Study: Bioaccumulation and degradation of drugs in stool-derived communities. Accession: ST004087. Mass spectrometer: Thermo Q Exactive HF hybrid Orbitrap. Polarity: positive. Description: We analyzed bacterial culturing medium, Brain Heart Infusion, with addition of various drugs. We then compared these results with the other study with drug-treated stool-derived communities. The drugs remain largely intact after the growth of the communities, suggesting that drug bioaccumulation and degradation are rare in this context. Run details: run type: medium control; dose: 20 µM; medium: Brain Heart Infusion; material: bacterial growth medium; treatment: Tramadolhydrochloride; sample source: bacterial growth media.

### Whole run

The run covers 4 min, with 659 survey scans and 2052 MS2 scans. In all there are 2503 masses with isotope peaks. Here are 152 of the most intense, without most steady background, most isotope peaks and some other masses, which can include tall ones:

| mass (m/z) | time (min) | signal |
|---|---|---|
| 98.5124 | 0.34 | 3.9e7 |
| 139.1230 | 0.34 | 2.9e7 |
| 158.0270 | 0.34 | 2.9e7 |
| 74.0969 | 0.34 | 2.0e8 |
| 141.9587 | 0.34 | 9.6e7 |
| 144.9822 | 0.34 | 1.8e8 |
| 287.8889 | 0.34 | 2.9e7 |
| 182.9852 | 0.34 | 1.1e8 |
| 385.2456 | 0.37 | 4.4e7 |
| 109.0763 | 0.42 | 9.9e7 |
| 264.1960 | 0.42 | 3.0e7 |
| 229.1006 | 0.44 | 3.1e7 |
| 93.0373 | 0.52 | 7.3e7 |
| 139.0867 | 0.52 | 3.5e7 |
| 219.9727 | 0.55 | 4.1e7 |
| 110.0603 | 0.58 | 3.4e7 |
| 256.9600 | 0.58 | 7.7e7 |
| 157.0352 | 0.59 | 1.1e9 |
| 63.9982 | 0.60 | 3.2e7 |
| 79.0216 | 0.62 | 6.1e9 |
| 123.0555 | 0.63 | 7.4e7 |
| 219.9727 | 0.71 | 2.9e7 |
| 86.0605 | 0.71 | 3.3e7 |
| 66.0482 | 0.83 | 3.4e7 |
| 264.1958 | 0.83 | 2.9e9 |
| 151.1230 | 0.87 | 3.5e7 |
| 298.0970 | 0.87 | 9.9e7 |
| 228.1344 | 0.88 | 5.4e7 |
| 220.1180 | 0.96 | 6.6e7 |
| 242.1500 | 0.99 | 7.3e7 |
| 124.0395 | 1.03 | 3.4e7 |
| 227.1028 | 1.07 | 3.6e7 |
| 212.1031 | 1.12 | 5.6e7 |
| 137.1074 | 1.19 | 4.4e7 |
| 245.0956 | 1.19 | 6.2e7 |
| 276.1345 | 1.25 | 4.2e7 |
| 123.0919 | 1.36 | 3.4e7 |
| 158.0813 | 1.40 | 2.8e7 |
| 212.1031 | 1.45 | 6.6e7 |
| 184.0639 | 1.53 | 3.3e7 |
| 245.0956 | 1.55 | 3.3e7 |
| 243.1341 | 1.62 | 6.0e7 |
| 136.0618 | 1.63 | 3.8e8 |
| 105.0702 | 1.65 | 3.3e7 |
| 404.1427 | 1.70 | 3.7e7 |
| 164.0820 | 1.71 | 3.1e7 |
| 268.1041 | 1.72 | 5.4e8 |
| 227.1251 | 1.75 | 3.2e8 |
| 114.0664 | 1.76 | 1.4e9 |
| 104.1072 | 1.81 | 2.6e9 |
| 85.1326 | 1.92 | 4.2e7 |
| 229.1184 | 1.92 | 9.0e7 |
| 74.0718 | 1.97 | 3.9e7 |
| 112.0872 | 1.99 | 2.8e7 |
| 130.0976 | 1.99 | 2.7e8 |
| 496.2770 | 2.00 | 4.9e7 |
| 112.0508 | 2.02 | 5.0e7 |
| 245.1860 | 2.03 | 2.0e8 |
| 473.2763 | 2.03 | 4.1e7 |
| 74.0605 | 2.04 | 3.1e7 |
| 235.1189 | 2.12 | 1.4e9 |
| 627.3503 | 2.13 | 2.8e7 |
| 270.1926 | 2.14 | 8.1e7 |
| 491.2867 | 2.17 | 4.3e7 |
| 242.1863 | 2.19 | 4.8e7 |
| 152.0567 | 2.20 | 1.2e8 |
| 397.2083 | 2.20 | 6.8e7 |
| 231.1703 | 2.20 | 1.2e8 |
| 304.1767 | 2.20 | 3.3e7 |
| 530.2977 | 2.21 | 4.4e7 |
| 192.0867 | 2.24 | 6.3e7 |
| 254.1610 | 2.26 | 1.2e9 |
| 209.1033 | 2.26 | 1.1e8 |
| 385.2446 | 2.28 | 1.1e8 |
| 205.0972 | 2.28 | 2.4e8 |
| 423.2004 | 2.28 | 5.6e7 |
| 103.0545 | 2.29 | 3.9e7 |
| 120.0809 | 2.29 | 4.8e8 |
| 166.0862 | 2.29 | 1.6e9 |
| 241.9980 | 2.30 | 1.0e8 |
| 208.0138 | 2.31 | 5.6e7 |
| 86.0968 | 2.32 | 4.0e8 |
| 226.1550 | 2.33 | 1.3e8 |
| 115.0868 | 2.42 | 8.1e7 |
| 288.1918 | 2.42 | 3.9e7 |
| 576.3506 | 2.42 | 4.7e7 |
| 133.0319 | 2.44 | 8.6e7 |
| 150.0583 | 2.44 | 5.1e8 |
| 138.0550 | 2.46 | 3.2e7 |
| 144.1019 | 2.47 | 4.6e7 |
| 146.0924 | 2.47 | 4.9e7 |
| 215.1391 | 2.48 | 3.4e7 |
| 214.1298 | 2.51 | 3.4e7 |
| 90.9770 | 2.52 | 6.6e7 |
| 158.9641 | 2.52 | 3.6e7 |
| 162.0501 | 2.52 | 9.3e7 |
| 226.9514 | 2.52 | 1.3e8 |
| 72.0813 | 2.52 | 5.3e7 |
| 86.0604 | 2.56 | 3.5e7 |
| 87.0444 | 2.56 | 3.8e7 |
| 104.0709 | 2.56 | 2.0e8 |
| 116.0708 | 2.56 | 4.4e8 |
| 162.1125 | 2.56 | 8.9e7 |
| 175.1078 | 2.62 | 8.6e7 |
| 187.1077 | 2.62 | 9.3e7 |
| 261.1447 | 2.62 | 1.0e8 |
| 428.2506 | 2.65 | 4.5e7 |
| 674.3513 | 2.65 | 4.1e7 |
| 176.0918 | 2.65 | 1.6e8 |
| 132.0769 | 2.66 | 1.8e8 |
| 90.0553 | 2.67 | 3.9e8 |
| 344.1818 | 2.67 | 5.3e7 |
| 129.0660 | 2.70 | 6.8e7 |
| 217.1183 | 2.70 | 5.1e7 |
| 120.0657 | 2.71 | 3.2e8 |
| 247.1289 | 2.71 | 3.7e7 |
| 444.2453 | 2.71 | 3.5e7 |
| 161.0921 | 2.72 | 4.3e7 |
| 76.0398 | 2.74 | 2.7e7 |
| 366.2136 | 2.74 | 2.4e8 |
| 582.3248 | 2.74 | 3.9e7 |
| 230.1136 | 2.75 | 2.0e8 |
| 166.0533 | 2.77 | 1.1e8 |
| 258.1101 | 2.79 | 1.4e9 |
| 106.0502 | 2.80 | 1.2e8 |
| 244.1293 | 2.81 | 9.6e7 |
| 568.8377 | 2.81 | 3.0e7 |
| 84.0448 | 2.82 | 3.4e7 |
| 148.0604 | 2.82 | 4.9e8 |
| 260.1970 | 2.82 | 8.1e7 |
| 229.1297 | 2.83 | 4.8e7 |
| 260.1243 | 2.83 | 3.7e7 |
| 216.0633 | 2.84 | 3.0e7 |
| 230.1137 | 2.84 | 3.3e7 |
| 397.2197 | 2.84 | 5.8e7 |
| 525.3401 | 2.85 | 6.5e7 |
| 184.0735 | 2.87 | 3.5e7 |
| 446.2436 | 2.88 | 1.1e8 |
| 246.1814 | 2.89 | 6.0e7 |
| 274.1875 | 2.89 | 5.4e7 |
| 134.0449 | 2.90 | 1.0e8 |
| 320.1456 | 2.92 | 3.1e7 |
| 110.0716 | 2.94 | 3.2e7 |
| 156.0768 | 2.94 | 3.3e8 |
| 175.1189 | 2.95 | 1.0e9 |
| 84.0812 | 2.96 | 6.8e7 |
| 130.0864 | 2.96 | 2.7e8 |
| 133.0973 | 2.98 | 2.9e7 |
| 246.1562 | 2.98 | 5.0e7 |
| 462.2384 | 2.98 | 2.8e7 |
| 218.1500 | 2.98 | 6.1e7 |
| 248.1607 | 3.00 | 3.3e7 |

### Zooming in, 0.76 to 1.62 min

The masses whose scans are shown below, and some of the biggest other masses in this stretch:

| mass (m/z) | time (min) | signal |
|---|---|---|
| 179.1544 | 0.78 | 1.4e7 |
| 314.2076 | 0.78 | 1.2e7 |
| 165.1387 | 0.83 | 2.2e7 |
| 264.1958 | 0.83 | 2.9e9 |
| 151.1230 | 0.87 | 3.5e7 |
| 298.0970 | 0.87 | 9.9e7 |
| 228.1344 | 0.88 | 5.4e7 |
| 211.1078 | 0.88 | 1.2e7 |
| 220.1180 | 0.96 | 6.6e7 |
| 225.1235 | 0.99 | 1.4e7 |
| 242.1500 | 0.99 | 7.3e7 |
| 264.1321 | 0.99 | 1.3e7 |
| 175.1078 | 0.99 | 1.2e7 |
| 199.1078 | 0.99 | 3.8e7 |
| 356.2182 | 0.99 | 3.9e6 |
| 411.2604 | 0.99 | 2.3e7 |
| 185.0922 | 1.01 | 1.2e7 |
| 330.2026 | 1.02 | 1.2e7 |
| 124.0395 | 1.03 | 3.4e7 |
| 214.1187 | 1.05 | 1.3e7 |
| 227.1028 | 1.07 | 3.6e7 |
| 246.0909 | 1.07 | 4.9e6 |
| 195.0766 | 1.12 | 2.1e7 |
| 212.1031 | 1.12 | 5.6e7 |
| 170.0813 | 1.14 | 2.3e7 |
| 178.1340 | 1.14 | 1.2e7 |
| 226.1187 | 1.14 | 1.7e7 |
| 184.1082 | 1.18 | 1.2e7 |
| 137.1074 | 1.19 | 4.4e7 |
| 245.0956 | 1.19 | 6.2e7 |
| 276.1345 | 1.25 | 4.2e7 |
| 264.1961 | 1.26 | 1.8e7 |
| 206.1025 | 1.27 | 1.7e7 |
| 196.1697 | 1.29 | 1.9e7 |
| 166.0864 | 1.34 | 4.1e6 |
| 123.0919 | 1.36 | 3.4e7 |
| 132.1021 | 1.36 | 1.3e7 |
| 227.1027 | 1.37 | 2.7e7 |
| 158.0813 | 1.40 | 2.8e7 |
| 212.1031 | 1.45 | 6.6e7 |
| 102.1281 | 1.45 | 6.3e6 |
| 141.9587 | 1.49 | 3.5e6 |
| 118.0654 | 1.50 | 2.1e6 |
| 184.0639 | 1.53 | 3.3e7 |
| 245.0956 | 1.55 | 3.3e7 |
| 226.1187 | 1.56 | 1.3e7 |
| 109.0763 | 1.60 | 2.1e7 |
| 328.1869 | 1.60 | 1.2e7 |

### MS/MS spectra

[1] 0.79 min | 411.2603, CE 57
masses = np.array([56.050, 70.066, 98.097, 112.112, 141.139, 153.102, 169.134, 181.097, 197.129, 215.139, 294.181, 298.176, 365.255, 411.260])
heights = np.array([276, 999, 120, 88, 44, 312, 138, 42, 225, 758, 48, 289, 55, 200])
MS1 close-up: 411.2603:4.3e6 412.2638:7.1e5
Likely formula C20H34N4O5 ([M+H]+, ion C20H35N4O5+). Class: Polypeptides.
Peaks:
- 411.260: C20H35N4O5+ (precursor)
- 365.255: C19H33N4O3+ loss of CH2O2
- 298.176: C14H24N3O4+ loss of C6H11NO
- 215.139: C10H19N2O3+ loss of C10H16N2O2
- 197.129: C10H17N2O2+
- 181.097: C9H13N2O2+
- 169.134: C9H17N2O+
- 153.102: C8H13N2O+
- 141.139: C8H17N2+
- 112.112: C7H14N+
- 98.097: C6H12N+
- 70.066: C4H8N+
- 56.050: C3H6N+

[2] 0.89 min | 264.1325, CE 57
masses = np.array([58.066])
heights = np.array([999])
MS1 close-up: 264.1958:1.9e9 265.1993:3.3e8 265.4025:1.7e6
[M+Na]+ of C11H19N3O3; a weak lead is CC(C)CC1NC(=O)C(CCC(N)=O)NC1=O or something close to it. Class: Carboxylic acids and derivatives. Another ion of the same compound would help confirm this. The spectrum may be mixed.
Peaks:
- 58.066: C3H8N+

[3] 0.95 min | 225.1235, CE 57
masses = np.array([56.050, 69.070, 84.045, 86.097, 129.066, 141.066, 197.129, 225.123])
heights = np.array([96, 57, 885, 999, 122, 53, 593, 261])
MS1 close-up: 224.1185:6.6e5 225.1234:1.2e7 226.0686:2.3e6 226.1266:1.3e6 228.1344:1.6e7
Ion formula C11H17N2O3+; adduct and structure open. Class: Carboxylic acids and derivatives.
Peaks:
- 225.123: C11H17N2O3+ (precursor)
- 197.129: C10H17N2O2+ loss of CO
- 141.066: C6H9N2O2+ loss of C5H8O
- 129.066: C5H9N2O2+ loss of C6H8O
- 86.097: C5H12N+ loss of C6H5NO3
- 84.045: C4H6NO+ loss of C7H11NO2
- 69.070: C5H9+ loss of C6H8N2O3
- 56.050: C3H6N+ loss of C8H11NO3

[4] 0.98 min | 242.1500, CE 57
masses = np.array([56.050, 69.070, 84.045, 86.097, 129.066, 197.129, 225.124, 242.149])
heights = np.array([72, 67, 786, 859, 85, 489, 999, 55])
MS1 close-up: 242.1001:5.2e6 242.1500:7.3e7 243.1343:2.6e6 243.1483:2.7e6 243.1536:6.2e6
Elutes with scan 2, and the two masses fit one molecule, C11H19N3O3, as [M+Na]+ there and [M+H]+ here. [M+H]+ of C11H19N3O3; a weak lead is CC(C)CC1NC(=O)C(CCC(N)=O)NC1=O or something close to it. Class: Carboxylic acids and derivatives.
Peaks:
- 242.149: C11H20N3O3+ (precursor)
- 225.124: C11H17N2O3+ loss of NH3
- 197.129: C10H17N2O2+ loss of CH3NO
- 129.066: C5H9N2O2+ loss of C6H11NO
- 86.097: C5H12N+ loss of C6H8N2O3
- 84.045: C4H6NO+ loss of C7H14N2O2
- 69.070: C5H9+ loss of C6H11N3O3
- 56.050: C3H6N+ loss of C8H14N2O3

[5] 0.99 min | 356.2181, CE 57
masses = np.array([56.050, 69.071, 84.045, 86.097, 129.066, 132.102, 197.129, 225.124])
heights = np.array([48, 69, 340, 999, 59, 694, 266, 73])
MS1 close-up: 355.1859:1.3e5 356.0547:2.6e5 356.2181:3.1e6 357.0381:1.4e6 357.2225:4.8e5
Ion formula C17H30N3O5+; adduct and structure open.
Peaks:
- 225.124: C11H17N2O3+ loss of C6H13NO2
- 197.129: C10H17N2O2+ loss of C7H13NO3
- 132.102: C6H14NO2+
- 129.066: C5H9N2O2+
- 86.097: C5H12N+
- 84.045: C4H6NO+
- 69.071: C5H9+
- 56.050: C3H6N+

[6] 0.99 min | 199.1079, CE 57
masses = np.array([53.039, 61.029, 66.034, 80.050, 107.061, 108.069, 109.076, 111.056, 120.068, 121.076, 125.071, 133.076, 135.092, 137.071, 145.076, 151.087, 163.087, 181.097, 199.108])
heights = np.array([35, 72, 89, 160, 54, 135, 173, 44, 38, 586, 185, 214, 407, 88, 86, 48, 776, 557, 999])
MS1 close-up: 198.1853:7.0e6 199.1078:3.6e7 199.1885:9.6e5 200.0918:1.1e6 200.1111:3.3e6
Likely formula C9H14N2O3 ([M+H]+, ion C9H15N2O3+). Class: Diazines.
Possible structures for C9H14N2O3 [M+H]+ (probability):
- 4-(6-methylpyrazin-2-yl)butane-1,2,3-triol, Cc1cncc(CC(O)C(O)CO)n1, p=0.16
- 2-Methyl-3-(2',3',4'-trihydroxybutyl)pyrazine, Cc1nccnc1CC(O)C(O)CO, p=0.13
- other, p=0.71
Peaks:
- 199.108: C9H15N2O3+ (precursor)
- 181.097: C9H13N2O2+ loss of H2O
- 163.087: C9H11N2O+ loss of 2 H2O
- 151.087: C8H11N2O+ loss of CH4O2
- 145.076: C9H9N2+ loss of 3 H2O
- 137.071: C7H9N2O+ loss of C2H6O2
- 135.092: C8H11N2+ loss of CH2O2 + H2O
- 133.076: C8H9N2+
- 125.071: C6H9N2O+ loss of C3H6O2
- 121.076: C7H9N2+ loss of C2H6O3
- 111.056: C5H7N2O+ loss of C4H8O2
- 109.076: C6H9N2+ loss of C3H6O3
- 108.069: C6H8N2+•
- 107.061: C6H7N2+ loss of C3H8O3
- 80.050: C5H6N+ loss of C4H9NO3
- 66.034: C4H4N+ loss of C5H11NO3
- 61.029: C2H5O2+ loss of C7H10N2O
- 53.039: C4H5+ loss of C5H10N2O3

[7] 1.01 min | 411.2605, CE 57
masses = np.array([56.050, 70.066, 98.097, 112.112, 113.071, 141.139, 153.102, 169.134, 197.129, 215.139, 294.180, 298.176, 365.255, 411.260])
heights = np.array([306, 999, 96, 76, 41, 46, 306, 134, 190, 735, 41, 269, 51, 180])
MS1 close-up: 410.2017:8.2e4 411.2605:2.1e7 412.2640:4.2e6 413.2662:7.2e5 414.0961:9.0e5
Likely formula C20H34N4O5 ([M+H]+, ion C20H35N4O5+). Class: Polypeptides.
Peaks:
- 411.260: C20H35N4O5+ (precursor)
- 365.255: C19H33N4O3+ loss of CH2O2
- 298.176: C14H24N3O4+ loss of C6H11NO
- 215.139: C10H19N2O3+ loss of C10H16N2O2
- 197.129: C10H17N2O2+
- 169.134: C9H17N2O+
- 153.102: C8H13N2O+
- 141.139: C8H17N2+
- 113.071: C5H9N2O+
- 112.112: C7H14N+
- 98.097: C6H12N+
- 70.066: C4H8N+
- 56.050: C3H6N+

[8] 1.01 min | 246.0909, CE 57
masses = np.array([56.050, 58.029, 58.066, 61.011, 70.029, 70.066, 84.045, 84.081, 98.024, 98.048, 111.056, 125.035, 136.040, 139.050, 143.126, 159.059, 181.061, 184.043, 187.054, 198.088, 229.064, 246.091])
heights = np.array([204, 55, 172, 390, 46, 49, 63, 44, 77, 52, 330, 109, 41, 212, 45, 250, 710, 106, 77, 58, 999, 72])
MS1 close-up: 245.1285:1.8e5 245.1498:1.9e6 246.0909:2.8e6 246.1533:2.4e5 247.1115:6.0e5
Likely formula C9H15N3O3S ([M+H]+, ion C9H16N3O3S+).
Possible structures for C9H15N3O3S [M+H]+ (probability):
- CSCCC1NC(=O)C(CC(N)=O)NC1=O (in silico), p=0.17
- other, p=0.83
Peaks:
- 246.091: C9H16N3O3S+ (precursor)
- 229.064: C9H13N2O3S+ loss of NH3
- 198.088: C8H12N3O3+ loss of CH4S
- 187.054: C7H11N2O2S+ loss of C2H5NO
- 184.043: C8H10NO2S+ loss of CH6N2O
- 181.061: C8H9N2O3+
- 159.059: C6H11N2OS+ loss of C3H5NO2
- 139.050: C6H7N2O2+ loss of C3H9NOS
- 136.040: C7H6NO2+
- 125.035: C5H5N2O2+ loss of C4H11NOS
- 111.056: C5H7N2O+ loss of C4H9NO2S
- 98.024: C4H4NO2+ loss of C5H12N2OS
- 84.081: C5H10N+ loss of C4H6N2O3S
- 84.045: C4H6NO+ loss of C5H10N2O2S
- 70.066: C4H8N+ loss of C5H8N2O3S
- 70.029: C3H4NO+ loss of C6H12N2O2S
- 61.011: C2H5S+ loss of C7H11N3O3
- 58.066: C3H8N+ loss of C6H8N2O3S
- 58.029: C2H4NO+ loss of C7H12N2O2S
- 56.050: C3H6N+ loss of C6H10N2O3S

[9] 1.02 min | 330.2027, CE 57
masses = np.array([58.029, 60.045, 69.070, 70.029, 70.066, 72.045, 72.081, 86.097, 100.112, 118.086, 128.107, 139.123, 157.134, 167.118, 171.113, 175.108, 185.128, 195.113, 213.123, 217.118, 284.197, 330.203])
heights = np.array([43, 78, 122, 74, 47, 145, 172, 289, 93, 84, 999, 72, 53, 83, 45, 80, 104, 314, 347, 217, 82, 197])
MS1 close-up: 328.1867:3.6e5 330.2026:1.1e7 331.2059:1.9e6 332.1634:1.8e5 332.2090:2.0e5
Likely formula C15H27N3O5 ([M+H]+, ion C15H28N3O5+). Class: Carboxylic acids and derivatives.
Peaks:
- 330.203: C15H28N3O5+ (precursor)
- 284.197: C14H26N3O3+ loss of CH2O2
- 217.118: C9H17N2O4+ loss of C6H11NO
- 213.123: C10H17N2O3+ loss of C5H11NO2
- 195.113: C10H15N2O2+ loss of C5H13NO3
- 185.128: C9H17N2O2+ loss of C6H11NO3
- 175.108: C7H15N2O3+ loss of C8H13NO2
- 171.113: C8H15N2O2+ loss of C7H13NO3
- 167.118: C9H15N2O+ loss of C6H13NO4
- 157.134: C8H17N2O+ loss of C7H11NO4
- 139.123: C8H15N2+ loss of C7H13NO5
- 128.107: C7H14NO+
- 118.086: C5H12NO2+
- 100.112: C6H14N+
- 86.097: C5H12N+
- 72.081: C4H10N+
- 72.045: C3H6NO+
- 70.066: C4H8N+
- 70.029: C3H4NO+
- 69.070: C5H9+
- 60.045: C2H6NO+
- 58.029: C2H4NO+

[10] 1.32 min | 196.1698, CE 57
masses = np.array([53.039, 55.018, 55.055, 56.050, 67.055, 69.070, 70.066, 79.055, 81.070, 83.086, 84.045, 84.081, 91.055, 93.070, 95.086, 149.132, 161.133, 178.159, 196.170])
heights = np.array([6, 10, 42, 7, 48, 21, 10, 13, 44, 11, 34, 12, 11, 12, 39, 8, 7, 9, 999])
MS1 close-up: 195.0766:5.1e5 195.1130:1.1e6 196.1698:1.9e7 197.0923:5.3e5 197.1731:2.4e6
Likely formula C12H21NO ([M+H]+, ion C12H22NO+).
Possible structures for C12H21NO [M+H]+ (probability):
- 5-[(E)-oct-1-enyl]pyrrolidin-2-one, CCCCCCC=CC1CCC(=O)N1, p=0.16
- other, p=0.84
Peaks:
- 196.170: C12H22NO+ (precursor)
- 178.159: C12H20N+ loss of H2O
- 161.133: C12H17+ loss of H2O + NH3
- 149.132: C11H17+ loss of CH5NO
- 95.086: C7H11+ loss of C5H11NO
- 93.070: C7H9+ loss of C5H13NO
- 91.055: C7H7+
- 84.081: C5H10N+ loss of C7H12O
- 84.045: C4H6NO+ loss of C8H16
- 83.086: C6H11+ loss of C6H11NO
- 81.070: C6H9+ loss of C6H13NO
- 79.055: C6H7+ loss of C6H15NO
- 70.066: C4H8N+ loss of C8H14O
- 69.070: C5H9+ loss of C7H13NO
- 67.055: C5H7+ loss of C7H15NO
- 56.050: C3H6N+ loss of C9H16O
- 55.055: C4H7+ loss of C8H15NO
- 55.018: C3H3O+ loss of C9H19N
- 53.039: C4H5+ loss of C8H17NO

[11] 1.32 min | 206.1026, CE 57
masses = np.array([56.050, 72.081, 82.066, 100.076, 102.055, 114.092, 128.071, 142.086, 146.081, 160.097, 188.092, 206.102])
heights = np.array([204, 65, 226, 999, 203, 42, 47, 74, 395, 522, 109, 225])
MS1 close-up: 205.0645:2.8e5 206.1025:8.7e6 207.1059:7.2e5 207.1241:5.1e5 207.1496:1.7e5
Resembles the [M+H]+ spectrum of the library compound (CC(=O)OC(C)C(NC(C)C(O)O)C(=O)O, m/z 236.1129); the precursor differs by -CH2O. Ion C8H16NO5+, neutral C8H15NO5. The formula is firmer than the structure.
Peaks:
- 206.102: C8H16NO5+ (precursor)
- 188.092: C8H14NO4+ loss of H2O
- 160.097: C7H14NO3+ loss of CH2O2
- 146.081: C6H12NO3+ loss of C2H4O2
- 142.086: C7H12NO2+ loss of CH2O2 + H2O
- 128.071: C6H10NO2+ loss of C2H6O3
- 102.055: C4H8NO2+ loss of C4H8O3
- 100.076: C5H10NO+ loss of C3H6O4
- 82.066: C5H8N+ loss of C3H8O5
- 56.050: C3H6N+ loss of C5H10O5

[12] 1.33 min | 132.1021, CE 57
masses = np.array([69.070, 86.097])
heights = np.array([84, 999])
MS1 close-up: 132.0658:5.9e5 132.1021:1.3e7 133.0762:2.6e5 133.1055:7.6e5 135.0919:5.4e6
Likely formula C6H13NO2 ([M+H]+, ion C6H14NO2+). Class: Carboxylic acids and derivatives.
Peaks:
- 86.097: C5H12N+ loss of CH2O2
- 69.070: C5H9+ loss of CH5NO2

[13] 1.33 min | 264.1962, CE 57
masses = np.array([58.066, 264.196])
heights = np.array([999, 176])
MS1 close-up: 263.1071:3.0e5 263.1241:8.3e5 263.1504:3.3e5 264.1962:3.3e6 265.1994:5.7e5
Ion formula C16H26NO2+; adduct and structure open.
Peaks:
- 264.196: C16H26NO2+ (precursor)
- 58.066: C3H8N+

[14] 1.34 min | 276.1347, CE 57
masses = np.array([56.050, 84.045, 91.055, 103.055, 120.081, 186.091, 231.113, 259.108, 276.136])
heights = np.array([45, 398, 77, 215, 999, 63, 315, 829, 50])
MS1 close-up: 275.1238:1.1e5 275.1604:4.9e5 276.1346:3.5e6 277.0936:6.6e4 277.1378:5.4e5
Ion formula C14H18N3O3+; adduct and structure open. Class: Carboxylic acids and derivatives.
Peaks:
- 276.136: C14H18N3O3+ (precursor)
- 259.108: C14H15N2O3+ loss of NH3
- 231.113: C13H15N2O2+ loss of CH3NO
- 186.091: C12H12NO+ loss of C2H6N2O2
- 120.081: C8H10N+ loss of C6H8N2O3
- 103.055: C8H7+ loss of C6H11N3O3
- 91.055: C7H7+ loss of C7H11N3O3
- 84.045: C4H6NO+ loss of C10H12N2O2
- 56.050: C3H6N+

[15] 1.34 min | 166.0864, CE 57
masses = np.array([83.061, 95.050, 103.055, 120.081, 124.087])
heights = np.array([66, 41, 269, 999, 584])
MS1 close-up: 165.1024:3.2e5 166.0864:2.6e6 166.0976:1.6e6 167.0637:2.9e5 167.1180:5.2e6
Ion formula C9H12NO2+; adduct and structure open. Class: Carboxylic acids and derivatives. May be an in-source fragment.
Peaks:
- 120.081: C8H10N+ loss of CH2O2
- 103.055: C8H7+ loss of CH5NO2
- 95.050: C6H7O+ loss of C3H5NO

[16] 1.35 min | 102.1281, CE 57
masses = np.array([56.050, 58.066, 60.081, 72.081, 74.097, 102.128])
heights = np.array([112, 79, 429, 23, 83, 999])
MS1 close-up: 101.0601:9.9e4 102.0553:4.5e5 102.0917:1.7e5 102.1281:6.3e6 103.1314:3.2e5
Ion formula C6H16N+; adduct and structure open. Class: Organonitrogen compounds.
Peaks:
- 102.128: C6H16N+ (precursor)
- 74.097: C4H12N+ loss of C2H4
- 72.081: C4H10N+ loss of C2H6
- 60.081: C3H10N+ loss of C3H6
- 58.066: C3H8N+ loss of C3H8

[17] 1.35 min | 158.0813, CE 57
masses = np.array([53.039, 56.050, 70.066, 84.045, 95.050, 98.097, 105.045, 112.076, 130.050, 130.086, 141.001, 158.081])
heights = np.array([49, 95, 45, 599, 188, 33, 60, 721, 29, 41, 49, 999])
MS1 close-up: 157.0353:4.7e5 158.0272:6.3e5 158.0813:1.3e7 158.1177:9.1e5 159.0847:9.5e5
Ion formula C7H12NO3+; adduct and structure open.
Peaks:
- 158.081: C7H12NO3+ (precursor)
- 130.086: C6H12NO2+ loss of CO
- 130.050: C5H8NO3+ loss of C2H4
- 112.076: C6H10NO+ loss of CH2O2
- 95.050: C6H7O+ loss of CH5NO2
- 84.045: C4H6NO+ loss of C3H6O2
- 70.066: C4H8N+ loss of C3H4O3
- 56.050: C3H6N+ loss of C4H6O3
- 53.039: C4H5+ loss of C3H7NO3

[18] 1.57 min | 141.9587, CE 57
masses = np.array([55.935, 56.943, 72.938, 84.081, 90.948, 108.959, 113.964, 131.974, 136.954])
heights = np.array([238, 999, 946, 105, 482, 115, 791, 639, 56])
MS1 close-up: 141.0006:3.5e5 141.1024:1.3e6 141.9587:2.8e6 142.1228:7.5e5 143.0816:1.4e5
Likely inorganic or metal-containing ion.

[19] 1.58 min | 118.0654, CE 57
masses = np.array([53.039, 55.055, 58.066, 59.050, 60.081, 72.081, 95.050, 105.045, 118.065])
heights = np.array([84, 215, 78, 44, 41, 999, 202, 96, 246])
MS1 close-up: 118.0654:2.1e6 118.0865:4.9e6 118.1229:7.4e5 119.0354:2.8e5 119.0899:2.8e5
Ion formula C8H8N+; adduct and structure open. May be an in-source fragment. Much of the strong signal is not assigned to this ion. The spectrum may be mixed.

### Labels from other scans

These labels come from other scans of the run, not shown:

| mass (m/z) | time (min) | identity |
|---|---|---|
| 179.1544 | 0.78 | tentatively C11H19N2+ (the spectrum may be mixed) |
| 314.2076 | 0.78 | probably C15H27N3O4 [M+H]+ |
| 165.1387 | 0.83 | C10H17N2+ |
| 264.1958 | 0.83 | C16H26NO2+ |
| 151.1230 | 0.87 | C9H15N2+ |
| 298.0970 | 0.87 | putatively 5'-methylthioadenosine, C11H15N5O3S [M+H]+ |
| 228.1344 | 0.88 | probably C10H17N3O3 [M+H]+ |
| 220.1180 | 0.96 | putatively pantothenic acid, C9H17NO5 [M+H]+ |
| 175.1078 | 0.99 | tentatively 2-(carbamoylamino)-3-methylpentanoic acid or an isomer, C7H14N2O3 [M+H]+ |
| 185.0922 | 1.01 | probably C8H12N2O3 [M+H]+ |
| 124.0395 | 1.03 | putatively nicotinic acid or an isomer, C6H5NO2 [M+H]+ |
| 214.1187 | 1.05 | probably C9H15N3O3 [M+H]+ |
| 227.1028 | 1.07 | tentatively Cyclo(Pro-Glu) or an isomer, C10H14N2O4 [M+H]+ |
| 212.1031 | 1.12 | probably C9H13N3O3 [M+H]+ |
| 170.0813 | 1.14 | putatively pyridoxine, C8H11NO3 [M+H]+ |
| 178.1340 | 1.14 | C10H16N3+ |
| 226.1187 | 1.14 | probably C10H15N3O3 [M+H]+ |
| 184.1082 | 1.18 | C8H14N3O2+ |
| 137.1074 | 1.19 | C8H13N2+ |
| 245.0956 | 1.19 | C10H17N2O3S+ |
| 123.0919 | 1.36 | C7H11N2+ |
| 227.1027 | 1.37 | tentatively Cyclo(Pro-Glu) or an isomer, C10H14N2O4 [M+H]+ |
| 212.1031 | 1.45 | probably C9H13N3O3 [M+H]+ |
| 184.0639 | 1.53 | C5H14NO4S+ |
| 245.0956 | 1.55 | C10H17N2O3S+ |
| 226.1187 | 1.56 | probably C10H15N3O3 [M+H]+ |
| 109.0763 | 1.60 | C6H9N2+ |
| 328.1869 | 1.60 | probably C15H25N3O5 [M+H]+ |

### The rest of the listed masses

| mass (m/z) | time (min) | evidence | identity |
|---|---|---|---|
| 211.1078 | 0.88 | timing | probably [M+H-NH3]+ of the molecule that gives 228.1344 (C10H17N3O3) |
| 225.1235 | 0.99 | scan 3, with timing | probably [M+H-NH3]+ of the molecule that gives 242.1500 (tentatively CC(C)CC1NC(=O)C(CCC(N)=O)NC1=O or an isomer) |
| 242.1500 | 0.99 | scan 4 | tentatively CC(C)CC1NC(=O)C(CCC(N)=O)NC1=O or an isomer, C11H19N3O3 [M+H]+ |
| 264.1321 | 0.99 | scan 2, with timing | probably [M+Na]+ of the molecule that gives 242.1500 (tentatively CC(C)CC1NC(=O)C(CCC(N)=O)NC1=O or an isomer) |
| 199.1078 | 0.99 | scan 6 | probably C9H14N2O3 [M+H]+ |
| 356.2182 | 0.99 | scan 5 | C17H30N3O5+ |
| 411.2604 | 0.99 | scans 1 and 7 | probably C20H34N4O5 [M+H]+ |
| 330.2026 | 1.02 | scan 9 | probably C15H27N3O5 [M+H]+ |
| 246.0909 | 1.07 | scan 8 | probably C9H15N3O3S [M+H]+ |
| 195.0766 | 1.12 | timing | probably [M+H-NH3]+ of the molecule that gives 212.1031 (C9H13N3O3) |
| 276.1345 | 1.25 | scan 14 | C14H18N3O3+ |
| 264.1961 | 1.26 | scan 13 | C16H26NO2+ |
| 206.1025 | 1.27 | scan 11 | probably C8H15NO5 [M+H]+ |
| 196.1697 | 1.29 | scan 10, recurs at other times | probably C12H21NO [M+H]+ (perhaps background, or a peak's tail) |
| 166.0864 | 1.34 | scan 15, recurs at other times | C9H12NO2+ (perhaps background, or a peak's tail) |
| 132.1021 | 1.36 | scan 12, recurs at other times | probably C6H13NO2 [M+H]+ (perhaps background, or a peak's tail) |
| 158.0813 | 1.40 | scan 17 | C7H12NO3+ |
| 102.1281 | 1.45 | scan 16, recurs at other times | C6H16N+ (perhaps background, or a peak's tail) |
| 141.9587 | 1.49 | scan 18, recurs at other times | probably an inorganic or metal-containing ion (perhaps background, or a peak's tail) |
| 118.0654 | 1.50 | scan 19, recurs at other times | probably C8H8N+ (the spectrum may be mixed) (perhaps background, or a peak's tail) |

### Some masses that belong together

- At 0.88 min, 2 masses probably come from one molecule, C10H17N3O3: 228.1344 [M+H]+ and 211.1078 [M+H-NH3]+.
- At 0.99 min, 3 masses probably come from one molecule, tentatively CC(C)CC1NC(=O)C(CCC(N)=O)NC1=O or an isomer (C11H19N3O3): 242.1500 [M+H]+, 264.1321 [M+Na]+ and 225.1235 [M+H-NH3]+.
- At 1.12 min, 2 masses probably come from one molecule, C9H13N3O3: 212.1031 [M+H]+ and 195.0766 [M+H-NH3]+.